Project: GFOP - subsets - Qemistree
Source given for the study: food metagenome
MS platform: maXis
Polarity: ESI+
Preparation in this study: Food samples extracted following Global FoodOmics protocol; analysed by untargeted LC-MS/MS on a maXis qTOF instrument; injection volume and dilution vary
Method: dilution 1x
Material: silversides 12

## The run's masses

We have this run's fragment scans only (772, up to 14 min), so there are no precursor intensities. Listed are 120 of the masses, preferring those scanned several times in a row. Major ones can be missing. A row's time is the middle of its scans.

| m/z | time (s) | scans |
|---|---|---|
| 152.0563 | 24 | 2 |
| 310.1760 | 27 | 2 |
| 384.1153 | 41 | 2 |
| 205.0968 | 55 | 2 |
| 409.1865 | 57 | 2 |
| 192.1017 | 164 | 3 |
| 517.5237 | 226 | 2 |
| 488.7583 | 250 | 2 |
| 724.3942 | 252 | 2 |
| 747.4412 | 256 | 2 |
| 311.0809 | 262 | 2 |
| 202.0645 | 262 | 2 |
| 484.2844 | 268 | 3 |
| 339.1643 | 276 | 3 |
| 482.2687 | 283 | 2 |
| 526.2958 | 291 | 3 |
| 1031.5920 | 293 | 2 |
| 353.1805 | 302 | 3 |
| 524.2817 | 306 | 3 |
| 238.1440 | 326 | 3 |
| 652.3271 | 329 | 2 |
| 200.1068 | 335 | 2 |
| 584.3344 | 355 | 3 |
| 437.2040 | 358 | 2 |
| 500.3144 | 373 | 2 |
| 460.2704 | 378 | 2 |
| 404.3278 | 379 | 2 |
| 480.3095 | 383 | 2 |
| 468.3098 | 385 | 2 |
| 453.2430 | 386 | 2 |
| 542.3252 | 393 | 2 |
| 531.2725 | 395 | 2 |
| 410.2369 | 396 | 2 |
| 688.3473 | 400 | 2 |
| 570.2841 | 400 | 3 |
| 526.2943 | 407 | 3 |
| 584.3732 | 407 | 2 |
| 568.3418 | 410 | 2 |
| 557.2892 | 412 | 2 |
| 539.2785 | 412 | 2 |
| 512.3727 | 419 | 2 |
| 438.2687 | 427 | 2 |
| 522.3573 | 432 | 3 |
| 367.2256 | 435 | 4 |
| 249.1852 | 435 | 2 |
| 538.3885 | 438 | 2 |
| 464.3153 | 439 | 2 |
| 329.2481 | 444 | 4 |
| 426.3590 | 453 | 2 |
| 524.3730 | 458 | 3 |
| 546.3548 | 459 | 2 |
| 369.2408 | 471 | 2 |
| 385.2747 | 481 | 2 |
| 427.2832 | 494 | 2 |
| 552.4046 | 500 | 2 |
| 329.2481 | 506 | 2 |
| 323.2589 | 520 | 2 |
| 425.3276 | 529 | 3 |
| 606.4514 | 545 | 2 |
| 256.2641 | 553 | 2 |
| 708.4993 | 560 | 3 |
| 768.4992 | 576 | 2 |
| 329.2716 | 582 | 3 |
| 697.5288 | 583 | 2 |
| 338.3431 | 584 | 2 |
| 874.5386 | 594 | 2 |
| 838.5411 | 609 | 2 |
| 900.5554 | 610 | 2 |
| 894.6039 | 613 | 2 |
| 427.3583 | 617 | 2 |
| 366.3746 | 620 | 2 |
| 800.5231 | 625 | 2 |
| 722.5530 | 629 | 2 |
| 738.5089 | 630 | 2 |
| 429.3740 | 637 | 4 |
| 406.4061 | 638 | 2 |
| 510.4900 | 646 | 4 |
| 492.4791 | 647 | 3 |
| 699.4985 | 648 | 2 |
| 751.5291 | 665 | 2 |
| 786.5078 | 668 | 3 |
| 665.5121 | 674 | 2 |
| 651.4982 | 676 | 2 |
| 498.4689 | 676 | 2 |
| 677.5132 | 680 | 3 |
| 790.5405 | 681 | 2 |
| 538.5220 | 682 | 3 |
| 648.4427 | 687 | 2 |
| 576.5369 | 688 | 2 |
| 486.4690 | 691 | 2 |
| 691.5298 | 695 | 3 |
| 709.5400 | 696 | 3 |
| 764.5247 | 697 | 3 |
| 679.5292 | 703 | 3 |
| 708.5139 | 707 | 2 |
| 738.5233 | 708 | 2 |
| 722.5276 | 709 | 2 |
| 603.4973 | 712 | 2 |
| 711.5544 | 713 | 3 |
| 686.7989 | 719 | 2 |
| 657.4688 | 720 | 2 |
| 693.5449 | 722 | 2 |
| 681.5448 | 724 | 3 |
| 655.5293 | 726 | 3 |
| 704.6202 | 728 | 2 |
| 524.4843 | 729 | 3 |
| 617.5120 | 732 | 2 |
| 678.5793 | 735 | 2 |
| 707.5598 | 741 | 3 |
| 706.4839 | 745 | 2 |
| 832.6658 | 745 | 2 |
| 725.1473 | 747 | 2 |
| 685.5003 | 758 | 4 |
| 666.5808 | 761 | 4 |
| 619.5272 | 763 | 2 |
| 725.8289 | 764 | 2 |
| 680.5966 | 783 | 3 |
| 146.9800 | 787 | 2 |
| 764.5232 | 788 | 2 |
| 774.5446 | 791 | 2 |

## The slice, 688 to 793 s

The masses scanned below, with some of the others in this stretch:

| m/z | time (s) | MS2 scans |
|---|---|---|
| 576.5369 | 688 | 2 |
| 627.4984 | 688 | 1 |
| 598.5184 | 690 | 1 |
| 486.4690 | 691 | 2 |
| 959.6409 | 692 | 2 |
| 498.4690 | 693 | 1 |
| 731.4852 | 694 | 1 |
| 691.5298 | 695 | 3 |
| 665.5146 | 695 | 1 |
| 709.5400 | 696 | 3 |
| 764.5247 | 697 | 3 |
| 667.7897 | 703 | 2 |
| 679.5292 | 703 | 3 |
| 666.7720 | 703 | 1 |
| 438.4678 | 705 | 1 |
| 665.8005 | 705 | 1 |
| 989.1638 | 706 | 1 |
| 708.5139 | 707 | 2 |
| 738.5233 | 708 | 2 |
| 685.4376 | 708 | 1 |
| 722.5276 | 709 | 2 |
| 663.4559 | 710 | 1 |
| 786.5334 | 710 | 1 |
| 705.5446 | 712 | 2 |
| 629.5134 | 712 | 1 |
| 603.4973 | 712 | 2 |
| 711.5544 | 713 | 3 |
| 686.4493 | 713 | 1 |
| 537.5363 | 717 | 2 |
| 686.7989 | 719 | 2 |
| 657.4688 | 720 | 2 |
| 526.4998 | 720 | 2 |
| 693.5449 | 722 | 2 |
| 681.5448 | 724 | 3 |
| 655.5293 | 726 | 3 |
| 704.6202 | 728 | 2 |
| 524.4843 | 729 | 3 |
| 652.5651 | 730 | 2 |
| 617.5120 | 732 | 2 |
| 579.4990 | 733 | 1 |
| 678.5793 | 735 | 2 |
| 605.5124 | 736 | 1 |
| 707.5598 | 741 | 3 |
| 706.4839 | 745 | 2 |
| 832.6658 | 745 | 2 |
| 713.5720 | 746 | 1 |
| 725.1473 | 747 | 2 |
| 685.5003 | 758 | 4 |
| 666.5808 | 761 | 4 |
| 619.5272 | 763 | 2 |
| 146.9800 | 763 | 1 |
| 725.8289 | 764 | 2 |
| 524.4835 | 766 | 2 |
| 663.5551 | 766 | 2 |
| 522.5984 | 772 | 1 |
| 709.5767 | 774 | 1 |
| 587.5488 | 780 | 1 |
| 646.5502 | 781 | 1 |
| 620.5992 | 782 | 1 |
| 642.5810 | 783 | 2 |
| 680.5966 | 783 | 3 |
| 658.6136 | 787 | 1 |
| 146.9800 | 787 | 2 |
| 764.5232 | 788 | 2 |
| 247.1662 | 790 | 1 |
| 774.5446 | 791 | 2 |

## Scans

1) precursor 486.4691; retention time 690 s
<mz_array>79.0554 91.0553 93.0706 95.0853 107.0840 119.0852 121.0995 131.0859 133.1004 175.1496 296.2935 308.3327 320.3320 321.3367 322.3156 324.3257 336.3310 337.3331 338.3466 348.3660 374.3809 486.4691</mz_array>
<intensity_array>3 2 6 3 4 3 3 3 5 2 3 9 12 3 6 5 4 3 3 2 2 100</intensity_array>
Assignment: Tentative composition C33H60NO+. Estimated probability 0.54.
Peak formulas, by exact mass:
  m/z 486.4691 C33H60NO+ (precursor)
  m/z 324.3257 C21H42NO+
  m/z 320.3320 C22H42N+
  m/z 308.3327 C21H42N+
  m/z 296.2935 C19H38NO+
  m/z 133.1004 C10H13+
  m/z 131.0859 C10H11+
  m/z 119.0852 C9H11+
  m/z 95.0853 C7H11+
  m/z 93.0706 C7H9+
Possible structures for C33H59NO [M+H]+ (probability):
  CC(CCCCCCCN)CCCC(C)C1CCC2C3CC=C4CC(O)CCC4(C)C3CCC12C, p=16%
  CC(C)CCCC(C)C1CCC2C3CCC4=CC(NCCCCCCO)CCC4(C)C3CCC12C, p=8%
  CC(C)CCCC(C)C1CCC2C3CC=C4CC(O)(CCCCCCN)CCC4(C)C3CCC12C, p=7%
  CC(C)CCCC(C)C1CCC2C3CC=C4CC(OCCCCCCN)CCC4(C)C3CCC12C, p=3%
  CCCCCCNOC1CCC2(C)C(=CCC3C2CCC2(C)C(C(C)CCCC(C)C)CCC32)C1, p=3%
  not listed, p=63%

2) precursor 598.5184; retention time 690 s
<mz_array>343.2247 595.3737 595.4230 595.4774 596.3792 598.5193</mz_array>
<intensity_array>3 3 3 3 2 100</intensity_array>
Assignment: The ion is C37H69NNaO3+. This ion alone may not settle the call.

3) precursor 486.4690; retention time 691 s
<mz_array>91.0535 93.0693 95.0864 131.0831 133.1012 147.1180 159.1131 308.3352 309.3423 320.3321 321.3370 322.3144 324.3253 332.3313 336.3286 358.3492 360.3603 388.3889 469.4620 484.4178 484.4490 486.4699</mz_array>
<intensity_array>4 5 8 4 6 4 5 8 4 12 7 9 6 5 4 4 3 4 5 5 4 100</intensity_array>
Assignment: Tentative composition C33H60NO+. A better scan would help confirm this. Estimated probability 0.72.
Peak formulas, by exact mass:
  m/z 486.4699 C33H60NO+ (precursor)
  m/z 469.4620 C33H59N+•
  m/z 360.3603 C25H46N+
  m/z 332.3313 C23H42N+
  m/z 324.3253 C21H42NO+
  m/z 320.3321 C22H42N+
  m/z 133.1012 C10H13+
  m/z 95.0864 C7H11+
  m/z 93.0693 C7H9+
  m/z 91.0535 C7H7+
Possible structures for C33H59NO [M+H]+ (probability):
  CCCCNCCOC1CCC2(C)C(=CCC3C2CCC2(C)C(C(C)CCCC(C)C)CCC32)C1, p=10%
  CC(C)CCCC(C)C1CCC2C3CC=C4CC(OCCCCCCN)CCC4(C)C3CCC12C, p=5%
  CC(CCCCCCCN)CCCC(C)C1CCC2C3CC=C4CC(O)CCC4(C)C3CCC12C, p=5%
  CC(C)CCCC(C)C1CCC2C3CC=C4CC(O)(CCCCCCN)CCC4(C)C3CCC12C, p=4%
  CC(C)CCCC(C)C1CCC2C3CCC4=CC(NCCCCCCO)CCC4(C)C3CCC12C, p=3%
  not listed, p=73%

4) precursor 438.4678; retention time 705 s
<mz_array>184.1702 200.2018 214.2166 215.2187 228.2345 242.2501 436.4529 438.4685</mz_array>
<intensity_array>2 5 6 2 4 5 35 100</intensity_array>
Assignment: Tentative composition C29H60NO+.

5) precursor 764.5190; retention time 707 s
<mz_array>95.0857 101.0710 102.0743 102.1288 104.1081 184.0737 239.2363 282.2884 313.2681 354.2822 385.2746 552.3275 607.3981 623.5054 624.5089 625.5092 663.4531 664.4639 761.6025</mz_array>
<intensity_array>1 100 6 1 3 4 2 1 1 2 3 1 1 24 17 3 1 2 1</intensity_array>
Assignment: The ion is C43H75NO8P+. Much of the strong signal is not assigned to this ion.

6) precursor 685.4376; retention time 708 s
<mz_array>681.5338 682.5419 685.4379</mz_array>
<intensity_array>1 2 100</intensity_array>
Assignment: The ion is C42H63NaO4P+. This ion alone may not settle the call.

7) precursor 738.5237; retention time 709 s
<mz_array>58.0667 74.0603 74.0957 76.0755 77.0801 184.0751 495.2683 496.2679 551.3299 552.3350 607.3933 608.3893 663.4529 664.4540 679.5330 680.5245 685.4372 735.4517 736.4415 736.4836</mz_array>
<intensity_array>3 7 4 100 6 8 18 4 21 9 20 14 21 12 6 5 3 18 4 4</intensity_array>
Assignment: By mass alone: 76.0755 C3H10NO+, 74.0603 C3H8NO+.

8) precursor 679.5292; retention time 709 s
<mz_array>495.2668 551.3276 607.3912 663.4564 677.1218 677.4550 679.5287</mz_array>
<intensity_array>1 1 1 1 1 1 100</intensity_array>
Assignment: Tentative composition C39H74NaO7+. The selected precursor is its M+2 isotope peak.

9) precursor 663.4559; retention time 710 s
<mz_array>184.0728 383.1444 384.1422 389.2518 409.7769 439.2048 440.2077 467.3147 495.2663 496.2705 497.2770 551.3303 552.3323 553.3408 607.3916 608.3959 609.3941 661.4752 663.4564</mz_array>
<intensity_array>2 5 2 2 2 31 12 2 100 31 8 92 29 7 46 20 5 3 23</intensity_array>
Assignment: C42H63O4P, seen as [M+H]+. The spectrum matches Tris(2,4-di-tert-butylphenyl)phosphate, CC(C)(C)c1ccc(OP(=O)(Oc2ccc(C(C)(C)C)cc2C(C)(C)C)Oc2ccc(C(C)(C)C)cc2C(C)(C)C)c(C(C)(C)C)c1 (MSI level 2). Regioisomers cannot be ruled out by MS2.
Peak formulas, by exact mass:
  m/z 663.4564 C42H64O4P+ (precursor)
  m/z 607.3916 C38H56O4P+
  m/z 553.3408 C34H50O4P+
  m/z 551.3303 C34H48O4P+
  m/z 495.2663 C30H40O4P+
  m/z 439.2048 C26H32O4P+

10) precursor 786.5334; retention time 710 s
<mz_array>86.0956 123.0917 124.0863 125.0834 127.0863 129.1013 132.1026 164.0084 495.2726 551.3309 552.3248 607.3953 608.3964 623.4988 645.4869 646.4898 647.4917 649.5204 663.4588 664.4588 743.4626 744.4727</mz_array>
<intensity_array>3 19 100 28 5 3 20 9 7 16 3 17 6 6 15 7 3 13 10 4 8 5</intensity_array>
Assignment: By mass alone: 132.1026 C6H14NO2+, 124.0863 C6H10N3+, 123.0917 C7H11N2+.

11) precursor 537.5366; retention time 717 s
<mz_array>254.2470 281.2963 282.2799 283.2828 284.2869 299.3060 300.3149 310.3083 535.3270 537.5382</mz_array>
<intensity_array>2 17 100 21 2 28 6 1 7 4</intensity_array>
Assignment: Tentatively N-[2-(hexadecanoylamino)ethyl]hexadecanamide, CCCCCCCCCCCCCCCC(=O)NCCNC(=O)CCCCCCCCCCCCCCC or a related isomer (C34H68N2O2, [M+H]+). Estimated probability 0.68.
Peak formulas, by exact mass:
  m/z 537.5382 C34H69N2O2+ (precursor)
  m/z 299.3060 C18H39N2O+
  m/z 282.2799 C18H36NO+
  m/z 281.2963 C18H37N2+

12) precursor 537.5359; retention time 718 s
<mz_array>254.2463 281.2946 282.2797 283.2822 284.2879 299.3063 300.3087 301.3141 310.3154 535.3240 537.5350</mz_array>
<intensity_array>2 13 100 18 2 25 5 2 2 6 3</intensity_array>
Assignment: Tentatively N-[2-(hexadecanoylamino)ethyl]hexadecanamide, CCCCCCCCCCCCCCCC(=O)NCCNC(=O)CCCCCCCCCCCCCCC or a related isomer (C34H68N2O2, [M+H]+). Estimated probability 0.68. Likely class: Fatty Acyls.
Peak formulas, by exact mass:
  m/z 537.5350 C34H69N2O2+ (precursor)
  m/z 299.3063 C18H39N2O+
  m/z 282.2797 C18H36NO+
  m/z 281.2946 C18H37N2+

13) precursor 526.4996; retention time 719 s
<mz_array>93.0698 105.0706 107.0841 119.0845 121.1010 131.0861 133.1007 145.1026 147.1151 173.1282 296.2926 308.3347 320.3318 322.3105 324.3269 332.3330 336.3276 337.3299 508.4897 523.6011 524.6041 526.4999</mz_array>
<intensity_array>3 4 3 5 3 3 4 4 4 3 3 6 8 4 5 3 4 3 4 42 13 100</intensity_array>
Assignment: By mass alone: 133.1007 C10H13+, 131.0861 C10H11+, 121.1010 C9H13+, 105.0706 C8H9+, 93.0698 C7H9+.

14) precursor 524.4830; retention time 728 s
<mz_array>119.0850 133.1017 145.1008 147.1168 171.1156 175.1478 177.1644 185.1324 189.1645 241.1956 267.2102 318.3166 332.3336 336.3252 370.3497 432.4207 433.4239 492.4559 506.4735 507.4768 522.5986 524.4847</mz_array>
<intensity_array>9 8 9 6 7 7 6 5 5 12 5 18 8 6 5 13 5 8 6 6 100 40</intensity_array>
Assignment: By mass alone: 147.1168 C11H15+, 145.1008 C11H13+, 133.1017 C10H13+, 119.0850 C9H11+.

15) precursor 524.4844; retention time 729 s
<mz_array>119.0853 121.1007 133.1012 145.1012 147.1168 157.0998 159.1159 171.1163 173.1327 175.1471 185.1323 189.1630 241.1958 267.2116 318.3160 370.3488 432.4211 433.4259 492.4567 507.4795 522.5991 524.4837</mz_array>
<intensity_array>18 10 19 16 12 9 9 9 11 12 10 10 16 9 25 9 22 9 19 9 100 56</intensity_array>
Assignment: Neutral losses: CH4O to 492.4567. By mass alone: 173.1327 C13H17+, 171.1163 C13H15+, 147.1168 C11H15+, 145.1012 C11H13+, 133.1012 C10H13+, 121.1007 C9H13+, 119.0853 C9H11+.

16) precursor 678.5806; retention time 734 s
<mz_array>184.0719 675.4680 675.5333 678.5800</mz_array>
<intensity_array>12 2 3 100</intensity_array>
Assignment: Tentative composition C38H81NO6P+. Estimated probability 0.74.
Peak formulas, by exact mass:
  m/z 678.5800 C38H81NO6P+ (precursor)
  m/z 184.0719 C5H15NO4P+

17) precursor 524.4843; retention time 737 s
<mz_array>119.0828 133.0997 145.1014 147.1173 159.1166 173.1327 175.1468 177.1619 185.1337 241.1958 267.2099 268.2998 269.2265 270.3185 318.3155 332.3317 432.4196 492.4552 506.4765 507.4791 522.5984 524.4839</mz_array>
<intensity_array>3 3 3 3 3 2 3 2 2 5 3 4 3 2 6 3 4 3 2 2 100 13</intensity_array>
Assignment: Tentative composition C36H62NO+. Much of the strong signal is not assigned to this ion.

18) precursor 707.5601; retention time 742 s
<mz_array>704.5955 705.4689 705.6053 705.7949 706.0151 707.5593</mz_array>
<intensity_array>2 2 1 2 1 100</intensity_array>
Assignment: Tentative composition C41H78NaO7+. The selected precursor is its M+2 isotope peak.

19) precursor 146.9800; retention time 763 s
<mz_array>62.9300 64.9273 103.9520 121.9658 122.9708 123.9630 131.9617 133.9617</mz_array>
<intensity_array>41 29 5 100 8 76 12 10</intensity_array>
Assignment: Reads as inorganic or metal-containing ion. Estimated probability 0.80.

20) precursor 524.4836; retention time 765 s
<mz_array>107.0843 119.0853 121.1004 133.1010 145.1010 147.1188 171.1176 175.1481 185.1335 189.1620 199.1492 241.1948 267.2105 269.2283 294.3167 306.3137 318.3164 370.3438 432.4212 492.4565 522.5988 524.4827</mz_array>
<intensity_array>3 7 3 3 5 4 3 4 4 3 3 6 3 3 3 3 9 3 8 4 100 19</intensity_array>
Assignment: Tentative composition C36H62NO+. Much of the strong signal is not assigned to this ion.

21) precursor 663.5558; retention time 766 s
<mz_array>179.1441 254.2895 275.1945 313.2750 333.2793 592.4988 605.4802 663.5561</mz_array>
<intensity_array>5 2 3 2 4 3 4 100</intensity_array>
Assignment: Tentative composition C41H75O6+.

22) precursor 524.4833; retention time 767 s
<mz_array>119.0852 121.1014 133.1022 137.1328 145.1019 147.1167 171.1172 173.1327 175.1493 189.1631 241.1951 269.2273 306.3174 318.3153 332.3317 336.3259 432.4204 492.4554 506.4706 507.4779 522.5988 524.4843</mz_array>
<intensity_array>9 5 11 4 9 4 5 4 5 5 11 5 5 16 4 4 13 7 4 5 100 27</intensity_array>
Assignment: By mass alone: 145.1019 C11H13+, 121.1014 C9H13+, 119.0852 C9H11+.

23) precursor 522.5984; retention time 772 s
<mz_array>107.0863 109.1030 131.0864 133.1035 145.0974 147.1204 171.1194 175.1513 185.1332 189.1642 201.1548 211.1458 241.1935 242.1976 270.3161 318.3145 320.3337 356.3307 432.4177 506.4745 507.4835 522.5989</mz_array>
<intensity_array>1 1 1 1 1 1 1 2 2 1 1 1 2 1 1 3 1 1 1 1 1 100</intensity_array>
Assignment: Tentative composition C36H76N+.

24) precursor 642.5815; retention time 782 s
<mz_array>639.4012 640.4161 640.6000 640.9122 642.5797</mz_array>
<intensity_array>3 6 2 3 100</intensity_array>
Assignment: The ion is C42H76NO3+. A better scan would help confirm this.

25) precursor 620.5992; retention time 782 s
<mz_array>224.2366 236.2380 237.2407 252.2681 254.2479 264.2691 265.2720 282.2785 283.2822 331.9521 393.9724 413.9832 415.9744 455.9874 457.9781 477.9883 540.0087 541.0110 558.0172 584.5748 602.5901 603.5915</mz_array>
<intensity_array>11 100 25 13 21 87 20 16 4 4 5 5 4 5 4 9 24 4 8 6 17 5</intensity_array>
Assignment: Cer 40:2;O2, C40H77NO3, [M+H]+; ceramide by its class-specific fragments. Only the total of carbons and double bonds is known.
Peak formulas, by exact mass:
  m/z 602.5901 C40H76NO2+
  m/z 584.5748 C40H74NO+
  m/z 282.2785 C18H36NO+
  m/z 264.2691 C18H34N+
  m/z 254.2479 C16H32NO+
  m/z 252.2681 C17H34N+
  m/z 236.2380 C16H30N+
  m/z 224.2366 C15H30N+

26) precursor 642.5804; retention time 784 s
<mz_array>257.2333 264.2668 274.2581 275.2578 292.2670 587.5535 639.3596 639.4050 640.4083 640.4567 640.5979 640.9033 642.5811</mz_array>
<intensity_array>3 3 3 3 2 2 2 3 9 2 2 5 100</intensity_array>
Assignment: Elutes with scan 25, and the two masses fit one molecule, C40H77NO3, as [M+H]+ there and [M+Na]+ here. From this scan alone: The ion is C42H76NO3+. A better scan would help confirm this.

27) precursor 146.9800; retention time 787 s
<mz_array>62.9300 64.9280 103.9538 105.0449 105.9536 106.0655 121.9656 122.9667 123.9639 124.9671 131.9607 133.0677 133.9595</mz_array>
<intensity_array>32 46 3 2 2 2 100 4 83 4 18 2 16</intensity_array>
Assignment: Reads as inorganic or metal-containing ion. Estimated probability 0.80.

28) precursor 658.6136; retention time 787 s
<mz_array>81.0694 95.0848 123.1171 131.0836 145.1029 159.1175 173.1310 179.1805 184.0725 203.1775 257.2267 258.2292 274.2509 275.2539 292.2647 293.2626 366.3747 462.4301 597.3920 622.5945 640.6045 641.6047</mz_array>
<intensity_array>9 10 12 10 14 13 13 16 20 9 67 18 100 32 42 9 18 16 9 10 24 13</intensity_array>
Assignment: C43H80NO3+; most likely C43H79NO3 as [M+H]+. No structure assigned. Estimated probability 0.95.
Peak formulas, by exact mass:
  m/z 640.6045 C43H78NO2+
  m/z 622.5945 C43H76NO+
  m/z 462.4301 C30H56NO2+
  m/z 366.3747 C24H48NO+
  m/z 292.2647 C19H34NO+
  m/z 274.2509 C19H32N+
  m/z 257.2267 C19H29+
  m/z 159.1175 C12H15+
  m/z 123.1171 C9H15+
  m/z 95.0848 C7H11+
  m/z 81.0694 C6H9+

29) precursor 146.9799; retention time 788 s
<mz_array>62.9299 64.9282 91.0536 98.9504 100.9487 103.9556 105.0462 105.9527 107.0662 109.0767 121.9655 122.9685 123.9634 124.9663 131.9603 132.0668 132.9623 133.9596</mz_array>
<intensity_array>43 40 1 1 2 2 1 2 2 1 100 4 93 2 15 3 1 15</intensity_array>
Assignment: Reads as inorganic or metal-containing ion. Estimated probability 0.80.

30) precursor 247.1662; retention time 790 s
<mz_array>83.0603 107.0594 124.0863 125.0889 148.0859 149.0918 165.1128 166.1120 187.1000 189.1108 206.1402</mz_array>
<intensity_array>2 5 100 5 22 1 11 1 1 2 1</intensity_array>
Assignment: Tentative composition C12H19N6+. Estimated probability 0.74.
Peak formulas, by exact mass:
  m/z 165.1128 C8H13N4+
  m/z 148.0859 C8H10N3+
  m/z 124.0863 C6H10N3+
  m/z 107.0594 C6H7N2+

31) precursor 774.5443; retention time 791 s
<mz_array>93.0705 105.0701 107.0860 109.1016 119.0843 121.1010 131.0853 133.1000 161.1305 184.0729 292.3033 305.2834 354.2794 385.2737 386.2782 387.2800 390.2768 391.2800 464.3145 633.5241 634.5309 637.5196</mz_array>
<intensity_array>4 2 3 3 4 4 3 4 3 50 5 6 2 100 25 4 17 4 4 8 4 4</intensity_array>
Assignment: The ion is C45H77NO7P+. Estimated probability 1.00.
Peak formulas, by exact mass:
  m/z 634.5309 C39H73NO3P+
  m/z 633.5241 C43H69O3+
  m/z 385.2737 C25H37O3+
  m/z 305.2834 C21H37O+
  m/z 184.0729 C5H15NO4P+
  m/z 121.1010 C9H13+

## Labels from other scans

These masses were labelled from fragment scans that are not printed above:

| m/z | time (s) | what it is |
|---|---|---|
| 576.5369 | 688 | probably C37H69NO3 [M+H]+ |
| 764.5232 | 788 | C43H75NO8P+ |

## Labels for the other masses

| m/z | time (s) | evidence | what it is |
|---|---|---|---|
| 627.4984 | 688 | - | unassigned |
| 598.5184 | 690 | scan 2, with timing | probably [M+Na]+ of the molecule that gives 576.5369 (C37H69NO3) |
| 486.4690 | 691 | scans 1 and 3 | tentatively C33H60NO+ |
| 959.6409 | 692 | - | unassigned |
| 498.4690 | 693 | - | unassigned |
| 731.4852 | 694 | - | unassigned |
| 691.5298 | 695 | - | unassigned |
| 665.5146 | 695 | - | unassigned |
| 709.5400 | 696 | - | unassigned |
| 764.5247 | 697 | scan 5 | probably C43H75NO8P+ (the spectrum may be mixed) |
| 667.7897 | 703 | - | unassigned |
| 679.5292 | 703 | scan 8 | perhaps an isotope peak of C39H74NaO7+ |
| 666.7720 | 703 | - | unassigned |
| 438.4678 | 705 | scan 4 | tentatively C29H60NO+ |
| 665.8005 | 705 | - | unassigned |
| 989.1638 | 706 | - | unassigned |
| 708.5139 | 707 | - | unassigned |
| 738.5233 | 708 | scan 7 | unassigned |
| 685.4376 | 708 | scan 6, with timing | probably [M+Na]+ of the molecule that gives 663.4559 (putatively Tris(2,4-di-tert-butylphenyl)phosphate), usually a lab contaminant |
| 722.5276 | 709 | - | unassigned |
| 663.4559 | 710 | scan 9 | putatively Tris(2,4-di-tert-butylphenyl)phosphate, C42H63O4P [M+H]+, usually a lab contaminant |
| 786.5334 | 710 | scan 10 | unassigned |
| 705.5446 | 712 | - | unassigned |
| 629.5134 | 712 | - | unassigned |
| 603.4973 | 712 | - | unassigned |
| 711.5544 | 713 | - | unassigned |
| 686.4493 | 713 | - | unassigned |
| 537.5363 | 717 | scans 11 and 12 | tentatively N-[2-(hexadecanoylamino)ethyl]hexadecanamide or an isomer, C34H68N2O2 [M+H]+, usually a lab contaminant |
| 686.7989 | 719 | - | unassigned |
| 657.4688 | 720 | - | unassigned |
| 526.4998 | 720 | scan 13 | unassigned |
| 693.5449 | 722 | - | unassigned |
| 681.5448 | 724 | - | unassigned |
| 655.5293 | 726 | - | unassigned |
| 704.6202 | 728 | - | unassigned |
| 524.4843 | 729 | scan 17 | tentatively C36H62NO+ (the spectrum may be mixed) |
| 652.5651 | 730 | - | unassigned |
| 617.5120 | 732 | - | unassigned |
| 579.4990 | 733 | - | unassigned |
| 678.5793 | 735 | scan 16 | tentatively C38H81NO6P+ |
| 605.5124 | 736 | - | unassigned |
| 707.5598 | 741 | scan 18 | perhaps an isotope peak of C41H78NaO7+ |
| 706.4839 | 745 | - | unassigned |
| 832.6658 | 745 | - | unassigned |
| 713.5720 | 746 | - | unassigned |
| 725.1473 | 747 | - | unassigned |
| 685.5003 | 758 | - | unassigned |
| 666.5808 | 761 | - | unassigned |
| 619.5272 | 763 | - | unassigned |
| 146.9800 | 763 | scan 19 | probably an inorganic or metal-containing ion |
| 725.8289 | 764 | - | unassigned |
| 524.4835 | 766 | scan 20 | tentatively C36H62NO+ (the spectrum may be mixed) |
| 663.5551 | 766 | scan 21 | tentatively C41H75O6+ |
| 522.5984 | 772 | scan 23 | tentatively C36H76N+ |
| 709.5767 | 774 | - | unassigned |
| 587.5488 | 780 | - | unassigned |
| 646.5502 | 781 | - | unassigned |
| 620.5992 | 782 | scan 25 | Cer 40:2;O2, C40H77NO3 [M+H]+ |
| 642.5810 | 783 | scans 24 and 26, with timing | probably C42H76NO3+, though it may just be [M+Na]+ of the molecule that gives 620.5992 (Cer 40:2;O2) |
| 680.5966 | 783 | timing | probably [M+Na]+ of the molecule that gives 658.6136 (C43H79NO3) |
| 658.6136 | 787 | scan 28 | probably C43H79NO3 [M+H]+ |
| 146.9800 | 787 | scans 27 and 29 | probably an inorganic or metal-containing ion |
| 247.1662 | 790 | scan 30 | tentatively C12H19N6+ |
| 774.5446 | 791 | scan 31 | C45H77NO7P+ |

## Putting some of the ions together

- At 688 s, 2 masses probably come from one molecule, C37H69NO3: 576.5369 [M+H]+ and 598.5184 [M+Na]+.
- At 710 s, 2 masses probably come from one molecule, putatively Tris(2,4-di-tert-butylphenyl)phosphate (C42H63O4P), usually a lab contaminant: 663.4559 [M+H]+ and 685.4376 [M+Na]+.
- At 787 s, 2 masses probably come from one molecule, C43H79NO3: 658.6136 [M+H]+ and 680.5966 [M+Na]+.